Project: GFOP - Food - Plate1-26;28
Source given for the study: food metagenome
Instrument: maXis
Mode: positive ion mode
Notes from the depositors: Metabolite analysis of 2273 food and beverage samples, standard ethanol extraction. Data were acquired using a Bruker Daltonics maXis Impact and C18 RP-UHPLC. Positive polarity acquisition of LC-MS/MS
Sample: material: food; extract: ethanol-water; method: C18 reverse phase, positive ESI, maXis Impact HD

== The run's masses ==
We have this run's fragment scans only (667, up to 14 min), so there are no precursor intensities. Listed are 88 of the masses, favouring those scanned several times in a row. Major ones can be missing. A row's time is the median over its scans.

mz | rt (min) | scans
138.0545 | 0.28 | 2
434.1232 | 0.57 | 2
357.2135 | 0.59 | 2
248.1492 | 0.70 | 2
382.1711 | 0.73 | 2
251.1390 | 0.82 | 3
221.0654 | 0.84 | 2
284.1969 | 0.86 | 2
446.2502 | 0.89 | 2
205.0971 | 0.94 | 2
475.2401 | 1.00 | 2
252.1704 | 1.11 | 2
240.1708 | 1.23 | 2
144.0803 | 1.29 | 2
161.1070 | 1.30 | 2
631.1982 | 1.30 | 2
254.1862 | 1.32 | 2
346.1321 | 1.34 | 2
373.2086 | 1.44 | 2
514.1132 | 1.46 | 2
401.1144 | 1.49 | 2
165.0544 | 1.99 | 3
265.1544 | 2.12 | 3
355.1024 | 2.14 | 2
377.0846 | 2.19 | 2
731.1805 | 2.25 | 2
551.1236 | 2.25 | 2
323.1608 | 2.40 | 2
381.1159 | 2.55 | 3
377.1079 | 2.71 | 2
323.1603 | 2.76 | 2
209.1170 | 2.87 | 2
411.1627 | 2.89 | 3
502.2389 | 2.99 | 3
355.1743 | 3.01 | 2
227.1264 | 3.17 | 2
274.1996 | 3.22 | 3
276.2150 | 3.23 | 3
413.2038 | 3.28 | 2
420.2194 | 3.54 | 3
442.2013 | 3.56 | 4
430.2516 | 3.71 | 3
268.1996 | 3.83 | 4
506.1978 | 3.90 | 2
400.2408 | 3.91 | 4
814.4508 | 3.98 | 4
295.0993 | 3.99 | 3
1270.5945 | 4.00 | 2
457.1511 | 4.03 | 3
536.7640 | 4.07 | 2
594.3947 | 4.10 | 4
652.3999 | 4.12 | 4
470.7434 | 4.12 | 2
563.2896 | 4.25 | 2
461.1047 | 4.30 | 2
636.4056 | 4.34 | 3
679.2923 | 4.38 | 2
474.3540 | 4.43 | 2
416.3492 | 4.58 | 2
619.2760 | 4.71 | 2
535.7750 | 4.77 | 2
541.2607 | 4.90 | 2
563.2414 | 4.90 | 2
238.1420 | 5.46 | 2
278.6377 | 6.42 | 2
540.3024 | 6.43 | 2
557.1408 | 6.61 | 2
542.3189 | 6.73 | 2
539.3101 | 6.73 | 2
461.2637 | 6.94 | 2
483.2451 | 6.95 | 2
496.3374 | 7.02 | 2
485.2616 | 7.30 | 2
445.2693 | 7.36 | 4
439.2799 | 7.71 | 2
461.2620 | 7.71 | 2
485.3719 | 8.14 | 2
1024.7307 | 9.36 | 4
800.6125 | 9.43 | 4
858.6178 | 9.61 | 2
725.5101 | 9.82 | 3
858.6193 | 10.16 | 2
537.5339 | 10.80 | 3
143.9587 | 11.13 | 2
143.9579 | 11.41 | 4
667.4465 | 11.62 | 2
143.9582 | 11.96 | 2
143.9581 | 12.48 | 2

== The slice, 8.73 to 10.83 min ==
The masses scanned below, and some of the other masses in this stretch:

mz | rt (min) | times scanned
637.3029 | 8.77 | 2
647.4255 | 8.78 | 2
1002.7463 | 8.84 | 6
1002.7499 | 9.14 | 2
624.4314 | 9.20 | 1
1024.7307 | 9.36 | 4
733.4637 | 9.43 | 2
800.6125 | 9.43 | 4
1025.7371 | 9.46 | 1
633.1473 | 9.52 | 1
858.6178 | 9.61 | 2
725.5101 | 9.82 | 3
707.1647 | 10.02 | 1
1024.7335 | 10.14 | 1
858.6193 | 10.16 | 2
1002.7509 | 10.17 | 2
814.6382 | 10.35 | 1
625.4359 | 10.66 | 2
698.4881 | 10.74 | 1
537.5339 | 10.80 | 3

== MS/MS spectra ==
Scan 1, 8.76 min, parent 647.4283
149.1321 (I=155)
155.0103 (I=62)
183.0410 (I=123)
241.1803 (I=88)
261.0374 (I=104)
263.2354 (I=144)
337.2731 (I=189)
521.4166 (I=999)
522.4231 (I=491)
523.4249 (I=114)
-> C34H64O9P+; most likely C34H63O9P as [M+H]+. No structure assigned.
Chance of each structure for C34H63O9P [M+H]+: CCCCCC=CCC=CCCCCCCCC(=O)OC(COC(=O)CCCCCCCCCCO)COP(=O)(O)OCC (in silico) 0.11; CCCCCC=CCC=CCCCCCCCC(=O)OCC(COP(=O)(O)OCC)OC(=O)CCCCCCCCCCO (in silico) 0.05; something else 0.84
Peaks: 521.4166 = C32H57O5+; 337.2731 = C21H37O3+; 263.2354 = C18H31O+; 241.1803 = C14H25O3+; 149.1321 = C11H17+

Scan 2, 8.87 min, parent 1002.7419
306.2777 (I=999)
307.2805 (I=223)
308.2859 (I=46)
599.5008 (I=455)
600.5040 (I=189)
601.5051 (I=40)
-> C59H105NO9P+; most likely C59H104NO9P as [M+H]+. No structure assigned. Class: Glycerophospholipids.
Peaks: 599.5008 = C39H67O4+; 306.2777 = C20H36NO+

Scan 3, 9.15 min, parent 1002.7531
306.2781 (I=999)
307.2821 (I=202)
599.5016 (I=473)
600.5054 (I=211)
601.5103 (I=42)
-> C59H105NO9P+; most likely C59H104NO9P as [M+H]+. No structure assigned. Class: Glycerophospholipids.
Peaks: 599.5016 = C39H67O4+; 306.2781 = C20H36NO+

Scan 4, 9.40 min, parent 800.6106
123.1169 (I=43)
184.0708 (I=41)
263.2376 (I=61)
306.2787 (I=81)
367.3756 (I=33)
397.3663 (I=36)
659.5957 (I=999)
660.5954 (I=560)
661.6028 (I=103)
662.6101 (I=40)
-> Level 3: PE 40:2 | C45H86NO8P | [M+H]+.
Peaks: 659.5957 = C43H79O4+; 306.2787 = C20H36NO+; 263.2376 = C18H31O+; 123.1169 = C9H15+

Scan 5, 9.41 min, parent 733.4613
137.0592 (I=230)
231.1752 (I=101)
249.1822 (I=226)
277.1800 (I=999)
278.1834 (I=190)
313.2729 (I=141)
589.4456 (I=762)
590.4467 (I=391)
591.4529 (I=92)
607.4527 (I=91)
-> Formula candidates: C45H65O8+ 0.13.

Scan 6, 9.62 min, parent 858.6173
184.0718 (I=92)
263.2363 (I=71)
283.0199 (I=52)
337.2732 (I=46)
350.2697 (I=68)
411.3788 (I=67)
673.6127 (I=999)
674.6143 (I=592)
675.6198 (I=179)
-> phosphatidylserine; PS 41:2; C47H88NO10P; [M+H]+.
Peaks: 674.6143 = C40H85NO4P+; 673.6127 = C44H81O4+; 411.3788 = C26H51O3+; 350.2697 = C21H36NO3+; 337.2732 = C21H37O3+; 263.2363 = C18H31O+

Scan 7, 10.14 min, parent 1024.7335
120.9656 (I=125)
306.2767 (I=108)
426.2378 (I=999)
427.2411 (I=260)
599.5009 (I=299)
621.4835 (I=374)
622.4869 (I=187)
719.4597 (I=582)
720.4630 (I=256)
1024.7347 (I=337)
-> Tentatively CCCCC=CCCCCCCCC(=O)OC(COC(=O)CCCCCCCCC=CCC=CCC=CCCCCC)COP(=O)(O)OCCNC(=O)CCCCCCCC=CCC=CCCCCC or a related isomer (C59H104NO9P, [M+Na]+). Class: Glycerophospholipids. This ion alone may not settle the call.

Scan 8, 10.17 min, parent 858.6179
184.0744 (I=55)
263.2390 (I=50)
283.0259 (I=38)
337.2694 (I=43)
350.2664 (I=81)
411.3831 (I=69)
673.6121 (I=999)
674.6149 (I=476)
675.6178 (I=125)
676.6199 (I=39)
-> [M+H]+ of PS 41:2, C47H88NO10P (rule-based lipid annotation).
Peaks: 673.6121 = C44H81O4+; 411.3831 = C26H51O3+; 350.2664 = C21H36NO3+; 337.2694 = C21H37O3+

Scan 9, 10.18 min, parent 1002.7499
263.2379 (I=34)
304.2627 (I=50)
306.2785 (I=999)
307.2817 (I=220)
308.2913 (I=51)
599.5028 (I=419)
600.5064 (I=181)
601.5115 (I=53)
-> C59H105NO9P+; most likely C59H104NO9P as [M+H]+. No structure assigned. Class: Glycerophospholipids.
Peaks: 599.5028 = C39H67O4+; 308.2913 = C20H38NO+; 306.2785 = C20H36NO+; 304.2627 = C20H34NO+

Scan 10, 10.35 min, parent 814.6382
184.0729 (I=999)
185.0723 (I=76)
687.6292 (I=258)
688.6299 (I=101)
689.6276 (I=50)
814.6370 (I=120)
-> C46H89NO8P+; most likely C46H88NO8P as [M+H]+. No structure assigned. Class: Glycerophospholipids.
Peaks: 814.6370 = C46H89NO8P+ precursor; 687.6292 = C45H83O4+

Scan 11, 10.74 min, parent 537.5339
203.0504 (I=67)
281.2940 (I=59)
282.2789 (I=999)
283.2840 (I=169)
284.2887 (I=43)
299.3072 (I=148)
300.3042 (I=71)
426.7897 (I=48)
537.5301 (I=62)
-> Tentatively N-[2-(hexadecanoylamino)ethyl]hexadecanamide, CCCCCCCCCCCCCCCC(=O)NCCNC(=O)CCCCCCCCCCCCCCC or a related isomer (C34H68N2O2, [M+H]+). Class: Fatty Acyls.
Peaks: 537.5301 = C34H69N2O2+ precursor; 299.3072 = C18H39N2O+; 282.2789 = C18H36NO+; 281.2940 = C18H37N2+

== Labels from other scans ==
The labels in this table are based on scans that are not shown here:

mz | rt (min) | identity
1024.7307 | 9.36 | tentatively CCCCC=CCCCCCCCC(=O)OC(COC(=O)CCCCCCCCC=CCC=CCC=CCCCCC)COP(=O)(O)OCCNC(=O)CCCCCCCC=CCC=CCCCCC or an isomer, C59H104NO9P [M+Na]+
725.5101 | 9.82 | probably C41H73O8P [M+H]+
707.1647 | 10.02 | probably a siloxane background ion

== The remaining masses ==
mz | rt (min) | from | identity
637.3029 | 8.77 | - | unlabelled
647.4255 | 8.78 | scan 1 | probably C34H63O9P [M+H]+
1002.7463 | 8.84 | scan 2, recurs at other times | probably C59H104NO9P [M+H]+ (perhaps background, or a peak's tail)
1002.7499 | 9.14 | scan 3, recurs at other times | probably C59H104NO9P [M+H]+ (perhaps background, or a peak's tail)
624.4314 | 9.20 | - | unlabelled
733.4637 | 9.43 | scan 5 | unlabelled
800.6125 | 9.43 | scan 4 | PE 40:2, C45H86NO8P [M+H]+
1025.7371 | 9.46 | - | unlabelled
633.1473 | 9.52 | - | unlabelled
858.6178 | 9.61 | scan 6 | PS 41:2, C47H88NO10P [M+H]+
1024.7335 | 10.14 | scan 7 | tentatively CCCCC=CCCCCCCCC(=O)OC(COC(=O)CCCCCCCCC=CCC=CCC=CCCCCC)COP(=O)(O)OCCNC(=O)CCCCCCCC=CCC=CCCCCC or an isomer, C59H104NO9P [M+Na]+
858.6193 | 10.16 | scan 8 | PS 41:2, C47H88NO10P [M+H]+
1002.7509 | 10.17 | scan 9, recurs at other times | probably C59H104NO9P [M+H]+ (perhaps background, or a peak's tail)
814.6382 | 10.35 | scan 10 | probably C46H88NO8P [M+H]+
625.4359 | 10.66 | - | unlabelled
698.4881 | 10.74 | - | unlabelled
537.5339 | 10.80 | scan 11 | tentatively N-[2-(hexadecanoylamino)ethyl]hexadecanamide or an isomer, C34H68N2O2 [M+H]+, usually a lab contaminant